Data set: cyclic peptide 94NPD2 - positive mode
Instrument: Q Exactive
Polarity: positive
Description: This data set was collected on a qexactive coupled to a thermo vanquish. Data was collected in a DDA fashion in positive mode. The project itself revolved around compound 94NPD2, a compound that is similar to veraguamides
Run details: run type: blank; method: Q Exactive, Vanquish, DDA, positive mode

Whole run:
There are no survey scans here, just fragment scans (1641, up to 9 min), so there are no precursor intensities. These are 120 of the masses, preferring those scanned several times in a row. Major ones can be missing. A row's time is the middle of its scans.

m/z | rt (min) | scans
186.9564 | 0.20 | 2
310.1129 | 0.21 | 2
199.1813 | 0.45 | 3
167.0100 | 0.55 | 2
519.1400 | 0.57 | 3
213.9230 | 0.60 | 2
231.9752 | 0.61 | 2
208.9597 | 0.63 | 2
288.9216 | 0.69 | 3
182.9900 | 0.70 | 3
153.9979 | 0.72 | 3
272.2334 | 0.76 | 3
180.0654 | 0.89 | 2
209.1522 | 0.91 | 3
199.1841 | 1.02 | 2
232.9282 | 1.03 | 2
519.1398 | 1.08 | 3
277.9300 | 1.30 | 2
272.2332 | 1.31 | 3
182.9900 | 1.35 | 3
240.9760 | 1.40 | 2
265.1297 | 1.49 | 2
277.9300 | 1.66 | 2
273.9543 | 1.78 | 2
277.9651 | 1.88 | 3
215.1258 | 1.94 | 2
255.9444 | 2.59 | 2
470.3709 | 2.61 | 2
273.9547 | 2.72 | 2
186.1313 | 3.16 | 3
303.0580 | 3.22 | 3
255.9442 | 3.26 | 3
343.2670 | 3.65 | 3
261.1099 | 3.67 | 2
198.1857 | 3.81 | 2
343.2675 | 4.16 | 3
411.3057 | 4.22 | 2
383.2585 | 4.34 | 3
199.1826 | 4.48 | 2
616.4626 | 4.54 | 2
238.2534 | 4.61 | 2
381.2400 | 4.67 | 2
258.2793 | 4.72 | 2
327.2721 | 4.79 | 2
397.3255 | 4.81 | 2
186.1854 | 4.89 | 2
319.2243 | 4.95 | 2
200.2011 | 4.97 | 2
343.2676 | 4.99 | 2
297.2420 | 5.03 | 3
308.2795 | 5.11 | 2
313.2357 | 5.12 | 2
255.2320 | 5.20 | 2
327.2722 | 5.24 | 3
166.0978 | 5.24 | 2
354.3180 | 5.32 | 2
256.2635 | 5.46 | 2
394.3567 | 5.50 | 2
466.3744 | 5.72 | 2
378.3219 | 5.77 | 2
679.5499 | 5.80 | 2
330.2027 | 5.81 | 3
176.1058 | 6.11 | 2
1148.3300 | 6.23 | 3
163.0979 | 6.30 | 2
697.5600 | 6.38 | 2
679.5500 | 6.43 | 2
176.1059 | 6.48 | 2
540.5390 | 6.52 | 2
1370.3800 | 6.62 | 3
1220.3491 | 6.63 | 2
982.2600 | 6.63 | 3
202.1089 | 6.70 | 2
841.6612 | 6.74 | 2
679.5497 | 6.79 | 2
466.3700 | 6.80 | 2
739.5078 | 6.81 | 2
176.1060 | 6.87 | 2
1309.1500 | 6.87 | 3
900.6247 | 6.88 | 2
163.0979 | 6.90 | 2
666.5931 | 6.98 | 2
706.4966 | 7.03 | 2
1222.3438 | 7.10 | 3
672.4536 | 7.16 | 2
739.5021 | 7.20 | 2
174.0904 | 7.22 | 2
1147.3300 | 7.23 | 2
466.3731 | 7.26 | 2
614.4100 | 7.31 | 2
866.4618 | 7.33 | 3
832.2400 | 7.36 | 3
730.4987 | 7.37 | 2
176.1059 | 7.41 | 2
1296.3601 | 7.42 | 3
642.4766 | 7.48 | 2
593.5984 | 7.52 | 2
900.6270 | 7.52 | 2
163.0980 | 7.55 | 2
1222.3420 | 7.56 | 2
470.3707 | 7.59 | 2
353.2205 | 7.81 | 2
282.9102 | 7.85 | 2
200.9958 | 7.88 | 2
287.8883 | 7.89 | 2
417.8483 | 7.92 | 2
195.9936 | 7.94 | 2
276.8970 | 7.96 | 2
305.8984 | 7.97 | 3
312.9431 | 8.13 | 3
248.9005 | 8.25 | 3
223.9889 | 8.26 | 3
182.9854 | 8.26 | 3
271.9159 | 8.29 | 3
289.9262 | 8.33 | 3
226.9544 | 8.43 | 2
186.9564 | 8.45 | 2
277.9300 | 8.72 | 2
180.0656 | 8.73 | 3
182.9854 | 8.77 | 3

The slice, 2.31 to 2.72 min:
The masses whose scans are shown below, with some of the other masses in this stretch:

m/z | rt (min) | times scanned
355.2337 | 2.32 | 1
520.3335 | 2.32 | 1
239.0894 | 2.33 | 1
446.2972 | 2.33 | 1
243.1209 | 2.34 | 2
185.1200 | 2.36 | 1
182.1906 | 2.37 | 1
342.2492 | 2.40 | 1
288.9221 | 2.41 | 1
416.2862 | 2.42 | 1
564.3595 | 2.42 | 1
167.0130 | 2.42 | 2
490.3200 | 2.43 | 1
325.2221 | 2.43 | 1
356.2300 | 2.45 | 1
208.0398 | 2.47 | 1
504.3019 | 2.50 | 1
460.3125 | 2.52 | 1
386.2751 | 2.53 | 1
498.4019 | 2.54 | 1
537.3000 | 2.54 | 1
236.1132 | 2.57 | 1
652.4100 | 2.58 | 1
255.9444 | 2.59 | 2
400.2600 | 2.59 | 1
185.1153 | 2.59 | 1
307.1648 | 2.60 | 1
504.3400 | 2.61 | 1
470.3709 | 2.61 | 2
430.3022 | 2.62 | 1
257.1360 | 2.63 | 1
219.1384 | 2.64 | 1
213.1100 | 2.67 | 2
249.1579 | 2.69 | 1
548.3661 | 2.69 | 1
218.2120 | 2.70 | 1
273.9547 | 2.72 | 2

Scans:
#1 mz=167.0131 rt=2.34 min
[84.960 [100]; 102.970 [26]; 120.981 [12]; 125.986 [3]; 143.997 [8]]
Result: Likely inorganic or metal-containing ion. (p = 0.80)

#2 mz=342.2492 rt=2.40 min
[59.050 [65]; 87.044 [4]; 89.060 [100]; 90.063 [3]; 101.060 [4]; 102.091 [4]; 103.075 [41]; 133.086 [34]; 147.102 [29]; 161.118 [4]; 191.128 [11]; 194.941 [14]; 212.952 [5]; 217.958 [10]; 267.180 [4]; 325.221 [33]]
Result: Likely formula C15H32O7 ([M+NH4]+, ion C15H36NO7+). (p = 0.99). Likely class: Organooxygen compounds.
Ranked candidates for C15H32O7 [M+NH4]+: CCOCCOCCOCCOCCOCCOCCOC, p=11% | COCCOCCCOCCOCCOCCOCCOC (in silico), p=8% | OCCCOCCCOCCCOCCOCCOCCO (in silico), p=3% | not listed, p=78%
Peak assignments: 59.050 C3H7O+ | 89.060 C4H9O2+ | 103.075 C5H11O2+ | 133.086 C6H13O3+ | 147.102 C7H15O3+ | 325.221 C15H33O7+

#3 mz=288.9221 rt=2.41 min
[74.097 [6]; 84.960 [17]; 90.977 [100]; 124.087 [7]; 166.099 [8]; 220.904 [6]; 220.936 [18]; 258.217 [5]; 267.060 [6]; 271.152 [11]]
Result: Likely inorganic or metal-containing ion. (p = 0.80)

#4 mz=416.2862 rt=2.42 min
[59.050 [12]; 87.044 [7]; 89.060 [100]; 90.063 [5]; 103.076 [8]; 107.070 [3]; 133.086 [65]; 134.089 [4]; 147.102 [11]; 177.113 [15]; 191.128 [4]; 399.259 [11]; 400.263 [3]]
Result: Likely formula C18H38O9 ([M+NH4]+, ion C18H42NO9+). (p = 0.99). Likely class: Organooxygen compounds.
Ranked candidates for C18H38O9 [M+NH4]+: CC(O)COC(C)COCCOCCOCCOCCOCCOCCO (in silico), p=13% | COCCOCCOCCOCCOCCOCCOCCOCCCO, p=5% | COCCOCCOCCOCCOCCOCCOCCOCCOC, p=5% | CC(CO)OCC(C)OCCOCCOCCOCCOCCOCCO (in silico), p=3% | not listed, p=74%
Peak assignments: 59.050 C3H7O+ | 87.044 C4H7O2+ | 89.060 C4H9O2+ | 103.076 C5H11O2+ | 133.086 C6H13O3+ | 147.102 C7H15O3+ | 177.113 C8H17O4+ | 191.128 C9H19O4+ | 399.259 C18H39O9+

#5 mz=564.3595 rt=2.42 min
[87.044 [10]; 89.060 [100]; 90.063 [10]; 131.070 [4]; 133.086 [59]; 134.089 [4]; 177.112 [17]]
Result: Formula C24H50O13, ion [M+NH4]+. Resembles dodecaethylene glycol (OCCOCCOCCOCCOCCOCCOCCOCCOCCOCCOCCOCCO) but not peak for peak; possibly an isomer. Class: Organic oxygen compounds / Organooxygen compounds.
Peak assignments: 87.044 C4H7O2+ | 89.060 C4H9O2+ | 131.070 C6H11O3+ | 133.086 C6H13O3+ | 177.112 C8H17O4+

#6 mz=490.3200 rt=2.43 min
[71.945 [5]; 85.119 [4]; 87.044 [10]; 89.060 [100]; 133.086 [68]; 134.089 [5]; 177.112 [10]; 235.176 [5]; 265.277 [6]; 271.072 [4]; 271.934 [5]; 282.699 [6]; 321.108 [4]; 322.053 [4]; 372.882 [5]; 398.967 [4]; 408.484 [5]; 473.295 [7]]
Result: Likely formula C21H44O11 ([M+NH4]+, ion C21H48NO11+). (p = 0.96). Likely class: Organooxygen compounds.
Peak assignments: 87.044 C4H7O2+ | 89.060 C4H9O2+ | 133.086 C6H13O3+ | 177.112 C8H17O4+ | 473.295 C21H45O11+

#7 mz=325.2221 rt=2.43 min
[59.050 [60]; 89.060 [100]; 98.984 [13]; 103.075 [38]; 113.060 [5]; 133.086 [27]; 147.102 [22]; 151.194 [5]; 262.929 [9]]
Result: Appears at about the same time as scan 2, and together they fit one molecule, C15H32O7, as [M+NH4]+ there and [M+H]+ here. The ion is then C15H33O7+.
Ranked candidates for C15H32O7 [M+H]+: OCCCOCCCOCCCOCCOCCOCCO (in silico), p=6% | CCOCCOCCOCCOCCOCCOCCOC, p=5% | COCCOCCCOCCOCCOCCOCCOC (in silico), p=3% | not listed, p=86%
Peak assignments: 59.050 C3H7O+ | 89.060 C4H9O2+ | 103.075 C5H11O2+ | 113.060 C6H9O2+ | 133.086 C6H13O3+ | 147.102 C7H15O3+

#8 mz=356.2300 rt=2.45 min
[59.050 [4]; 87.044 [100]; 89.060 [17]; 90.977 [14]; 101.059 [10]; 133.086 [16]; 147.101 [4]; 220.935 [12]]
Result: Likely formula C15H30O8 ([M+NH4]+, ion C15H34NO8+). (p = 0.94).
Peak assignments: 87.044 C4H7O2+ | 89.060 C4H9O2+ | 101.059 C5H9O2+ | 133.086 C6H13O3+

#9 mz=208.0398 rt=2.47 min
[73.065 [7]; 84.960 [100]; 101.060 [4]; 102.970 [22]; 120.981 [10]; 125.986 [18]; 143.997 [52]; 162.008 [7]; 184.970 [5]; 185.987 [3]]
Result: Likely inorganic or metal-containing ion. (p = 0.80)

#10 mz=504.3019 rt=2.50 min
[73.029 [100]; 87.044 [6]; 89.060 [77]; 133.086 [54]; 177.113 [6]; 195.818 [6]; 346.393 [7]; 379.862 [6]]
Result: Likely formula C21H42O12 ([M+NH4]+, ion C21H46NO12+). (p = 0.93). Likely class: Carboxylic acids and derivatives.
Peak assignments: 73.029 C3H5O2+ | 87.044 C4H7O2+ | 89.060 C4H9O2+ | 133.086 C6H13O3+ | 177.113 C8H17O4+

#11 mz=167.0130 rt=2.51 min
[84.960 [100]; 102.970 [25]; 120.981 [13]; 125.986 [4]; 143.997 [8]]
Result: Likely inorganic or metal-containing ion. (p = 0.80)

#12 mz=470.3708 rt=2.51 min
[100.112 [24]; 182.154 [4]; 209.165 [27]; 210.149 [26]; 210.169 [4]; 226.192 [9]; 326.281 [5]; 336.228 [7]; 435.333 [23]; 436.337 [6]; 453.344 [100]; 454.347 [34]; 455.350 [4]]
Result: [M+NH4]+ of C24H44N4O4; a weak lead is O=C1CCCCC(=O)NCCCCCCNC(=O)CCCCC(=O)NCCCCCCN1 or something close to it. (p = 0.51). Likely class: Lactams.
Ranked candidates for C24H44N4O4 [M+NH4]+: O=C1CCCCC(=O)NCCCCCCNC(=O)CCCCC(=O)NCCCCCCN1, p=39% | not listed, p=61%
Peak assignments: 100.112 C6H14N+ | 182.154 C11H20NO+ | 209.165 C12H21N2O+ | 210.149 C12H20NO2+ | 226.192 C12H24N3O+ | 326.281 C18H36N3O2+ | 435.333 C24H43N4O3+ | 453.344 C24H45N4O4+

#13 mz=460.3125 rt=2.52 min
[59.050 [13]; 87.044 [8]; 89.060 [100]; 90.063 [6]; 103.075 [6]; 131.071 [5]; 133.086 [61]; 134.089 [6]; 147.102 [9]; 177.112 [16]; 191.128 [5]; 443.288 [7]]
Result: Likely formula C20H42O10 ([M+NH4]+, ion C20H46NO10+). (p = 0.99). Likely class: Organooxygen compounds.
Ranked candidates for C20H42O10 [M+NH4]+: CC(O)COC(C)COCCOCCOCCOCCOCCOCCOCCO (in silico), p=9% | CC(CO)OCC(C)OCCOCCOCCOCCOCCOCCOCCO (in silico), p=6% | not listed, p=85%
Peak assignments: 59.050 C3H7O+ | 87.044 C4H7O2+ | 89.060 C4H9O2+ | 103.075 C5H11O2+ | 131.071 C6H11O3+ | 133.086 C6H13O3+ | 147.102 C7H15O3+ | 177.112 C8H17O4+ | 191.128 C9H19O4+ | 443.288 C20H43O10+

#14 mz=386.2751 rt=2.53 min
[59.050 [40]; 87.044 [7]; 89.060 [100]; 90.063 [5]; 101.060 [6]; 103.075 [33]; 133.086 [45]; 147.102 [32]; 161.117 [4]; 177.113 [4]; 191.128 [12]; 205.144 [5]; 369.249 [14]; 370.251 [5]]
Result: Likely formula C17H36O8 ([M+NH4]+, ion C17H40NO8+). (p = 0.99). Likely class: Organooxygen compounds.
Peak assignments: 59.050 C3H7O+ | 87.044 C4H7O2+ | 89.060 C4H9O2+ | 101.060 C5H9O2+ | 103.075 C5H11O2+ | 133.086 C6H13O3+ | 147.102 C7H15O3+ | 161.117 C8H17O3+ | 191.128 C9H19O4+ | 205.144 C10H21O4+ | 369.249 C17H37O8+

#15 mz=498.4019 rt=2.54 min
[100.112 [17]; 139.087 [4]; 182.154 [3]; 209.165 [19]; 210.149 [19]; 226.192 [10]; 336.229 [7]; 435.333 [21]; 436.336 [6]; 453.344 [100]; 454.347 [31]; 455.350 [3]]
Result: Best ion formula, uncertain: C25H56NO8+. The call may need more than this one scan. (p = 0.66).
Ranked candidates for C25H52O8 [M+NH4]+: CCCCCCCCCCCOCCOCCOCCOCCOCCOCCOCCO, p=41% | not listed, p=59%
Peak assignments: 210.149 C12H20NO2+ | 435.333 C23H47O7+ | 453.344 C23H49O8+

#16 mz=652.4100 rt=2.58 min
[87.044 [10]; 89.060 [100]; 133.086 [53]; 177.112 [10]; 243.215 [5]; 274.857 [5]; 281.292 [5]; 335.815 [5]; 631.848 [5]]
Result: [M+NH4]+ of C28H58O15, probably HO-PEG14-OH, OCCOCCOCCOCCOCCOCCOCCOCCOCCOCCOCCOCCOCCOCCO. (p = 0.85). Likely class: Organooxygen compounds.
Ranked candidates for C28H58O15 [M+NH4]+: HO-PEG14-OH, OCCOCCOCCOCCOCCOCCOCCOCCOCCOCCOCCOCCOCCOCCO, p=85% | not listed, p=15%
Peak assignments: 87.044 C4H7O2+ | 89.060 C4H9O2+ (*CCOCCO) | 133.086 C6H13O3+ (*CCOCCOCCO) | 177.112 C8H17O4+ (*CCOCCOCCOCCO)

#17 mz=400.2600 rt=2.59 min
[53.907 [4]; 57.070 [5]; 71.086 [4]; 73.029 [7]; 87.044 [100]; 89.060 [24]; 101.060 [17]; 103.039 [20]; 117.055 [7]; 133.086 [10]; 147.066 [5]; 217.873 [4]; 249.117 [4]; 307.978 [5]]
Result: Likely formula C17H34O9 ([M+NH4]+, ion C17H38NO9+). (p = 0.95).
Ranked candidates for C17H34O9 [M+NH4]+: COCCOCCOCCOCCOCCOCCOCCC(=O)OC, p=16% | CCOC(=O)CCOCCOCCOCCOCCOCCOCCO, p=12% | not listed, p=72%
Peak assignments: 57.070 C4H9+ | 71.086 C5H11+ | 73.029 C3H5O2+ | 87.044 C4H7O2+ | 89.060 C4H9O2+ | 101.060 C5H9O2+ | 103.039 C4H7O3+ | 117.055 C5H9O3+ | 133.086 C6H13O3+ | 147.066 C6H11O4+

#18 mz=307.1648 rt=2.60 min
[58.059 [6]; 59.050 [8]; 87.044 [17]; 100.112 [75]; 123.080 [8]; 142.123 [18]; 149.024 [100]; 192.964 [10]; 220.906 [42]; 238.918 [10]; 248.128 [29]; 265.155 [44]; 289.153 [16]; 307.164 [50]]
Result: Formula candidates: C16H23N2O4+, score 0.54. The first would be C16H22N2O4 as [M+H]+. Under C16H23N2O4+: peaks explained: 289.153 C16H21N2O3+, 265.155 C14H21N2O3+, 248.128 C14H18NO3+, 149.024 C8H5O3+, 142.123 C8H16NO+, 123.080 C8H11O+, 100.112 C6H14N+, 87.044 C4H7O2+, 59.050 C3H7O+. Precursor loses H2O to 289.153, C2H2O to 265.155.

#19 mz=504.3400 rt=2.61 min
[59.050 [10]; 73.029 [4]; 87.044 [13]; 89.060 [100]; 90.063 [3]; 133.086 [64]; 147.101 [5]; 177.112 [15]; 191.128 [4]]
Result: Likely formula C22H46O11 ([M+NH4]+, ion C22H50NO11+). (p = 0.94). Likely class: Organooxygen compounds.
Ranked candidates for C22H46O11 [M+NH4]+: CCOCCOCCOCCOCCOCCOCCOCCOCCOCCOCCO, p=50% | CCC(O)COCCOCCOCCOCCOCCOCCOCCOCCOCCO, p=4% | not listed, p=46%
Peak assignments: 59.050 C3H7O+ | 87.044 C4H7O2+ | 89.060 C4H9O2+ | 133.086 C6H13O3+ | 147.101 C7H15O3+ | 177.112 C8H17O4+ | 191.128 C9H19O4+

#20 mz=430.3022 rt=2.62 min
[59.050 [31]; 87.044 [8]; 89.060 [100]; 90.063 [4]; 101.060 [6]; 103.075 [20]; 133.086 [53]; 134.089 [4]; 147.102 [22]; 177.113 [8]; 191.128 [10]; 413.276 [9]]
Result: Likely formula C19H40O9 ([M+NH4]+, ion C19H44NO9+). (p = 0.96). Likely class: Organooxygen compounds.
Peak assignments: 59.050 C3H7O+ | 87.044 C4H7O2+ | 89.060 C4H9O2+ | 101.060 C5H9O2+ | 103.075 C5H11O2+ | 133.086 C6H13O3+ | 147.102 C7H15O3+ | 177.113 C8H17O4+ | 191.128 C9H19O4+ | 413.276 C19H41O9+

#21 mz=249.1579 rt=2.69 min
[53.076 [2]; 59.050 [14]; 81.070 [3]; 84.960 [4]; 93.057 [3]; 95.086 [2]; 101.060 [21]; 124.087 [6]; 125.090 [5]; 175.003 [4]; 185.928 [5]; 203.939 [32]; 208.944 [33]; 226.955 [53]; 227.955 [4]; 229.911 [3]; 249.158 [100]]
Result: Likely inorganic or metal-containing ion. (p = 0.80)

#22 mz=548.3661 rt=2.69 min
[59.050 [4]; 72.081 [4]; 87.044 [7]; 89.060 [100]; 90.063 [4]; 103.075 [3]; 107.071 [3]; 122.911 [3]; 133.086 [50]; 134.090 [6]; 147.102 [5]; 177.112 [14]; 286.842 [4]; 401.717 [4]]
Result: Likely formula C24H50O12 ([M+NH4]+, ion C24H54NO12+). (p = 0.92). Likely class: Organooxygen compounds.
Ranked candidates for C24H50O12 [M+NH4]+: CCOCCOCCOCCOCCOCCOCCOCCOCCOCCOCCOCCO (in silico), p=13% | not listed, p=87%
Peak assignments: 87.044 C4H7O2+ | 89.060 C4H9O2+ | 133.086 C6H13O3+ | 147.102 C7H15O3+ | 177.112 C8H17O4+

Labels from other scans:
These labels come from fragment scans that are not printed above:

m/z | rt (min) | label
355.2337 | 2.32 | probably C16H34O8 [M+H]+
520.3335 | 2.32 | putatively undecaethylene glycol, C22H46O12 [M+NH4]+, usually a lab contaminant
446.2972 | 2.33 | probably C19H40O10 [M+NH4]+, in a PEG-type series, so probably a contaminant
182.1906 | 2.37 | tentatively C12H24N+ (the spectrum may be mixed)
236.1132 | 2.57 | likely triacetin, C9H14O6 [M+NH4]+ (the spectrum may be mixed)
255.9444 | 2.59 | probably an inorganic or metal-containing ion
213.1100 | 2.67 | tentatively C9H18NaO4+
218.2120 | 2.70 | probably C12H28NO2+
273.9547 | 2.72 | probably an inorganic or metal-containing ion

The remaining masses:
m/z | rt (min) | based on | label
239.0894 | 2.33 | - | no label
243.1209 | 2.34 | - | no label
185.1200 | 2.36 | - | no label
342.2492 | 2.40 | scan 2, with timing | probably [M+NH4]+ of the molecule that gives 325.2221 (C15H32O7)
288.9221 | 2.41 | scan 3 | probably an inorganic or metal-containing ion
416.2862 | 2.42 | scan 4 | probably C18H38O9 [M+NH4]+, in a PEG-type series, so probably a contaminant
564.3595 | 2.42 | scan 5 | tentatively dodecaethylene glycol or an isomer, C24H50O13 [M+NH4]+, usually a lab contaminant
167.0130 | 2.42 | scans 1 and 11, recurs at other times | probably an inorganic or metal-containing ion (perhaps background, or a peak's tail)
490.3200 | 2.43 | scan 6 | probably C21H44O11 [M+NH4]+, in a PEG-type series, so probably a contaminant
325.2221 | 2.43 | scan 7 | probably C15H32O7 [M+H]+
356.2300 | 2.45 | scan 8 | probably C15H30O8 [M+NH4]+
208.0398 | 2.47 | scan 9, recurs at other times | probably an inorganic or metal-containing ion (perhaps background, or a peak's tail)
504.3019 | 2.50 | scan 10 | probably C21H42O12 [M+NH4]+
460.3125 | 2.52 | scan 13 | probably C20H42O10 [M+NH4]+, in a PEG-type series, so probably a contaminant
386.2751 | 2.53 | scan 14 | probably C17H36O8 [M+NH4]+
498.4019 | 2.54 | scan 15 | tentatively C25H56NO8+
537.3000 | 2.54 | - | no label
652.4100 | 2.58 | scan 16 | likely HO-PEG14-OH, C28H58O15 [M+NH4]+, usually a lab contaminant
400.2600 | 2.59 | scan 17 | probably C17H34O9 [M+NH4]+
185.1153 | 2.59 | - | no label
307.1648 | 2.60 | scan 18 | no label
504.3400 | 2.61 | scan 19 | probably C22H46O11 [M+NH4]+, in a PEG-type series, so probably a contaminant
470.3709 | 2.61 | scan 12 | tentatively O=C1CCCCC(=O)NCCCCCCNC(=O)CCCCC(=O)NCCCCCCN1 or an isomer, C24H44N4O4 [M+NH4]+, usually a lab contaminant
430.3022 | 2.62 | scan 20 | probably C19H40O9 [M+NH4]+
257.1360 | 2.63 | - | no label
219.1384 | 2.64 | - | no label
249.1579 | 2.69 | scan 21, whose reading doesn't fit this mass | no label
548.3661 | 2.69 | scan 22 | probably C24H50O12 [M+NH4]+, in a PEG-type series, so probably a contaminant

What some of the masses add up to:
- At 2.43 min, 2 masses probably come from one molecule, C15H32O7: 325.2221 [M+H]+ and 342.2492 [M+NH4]+.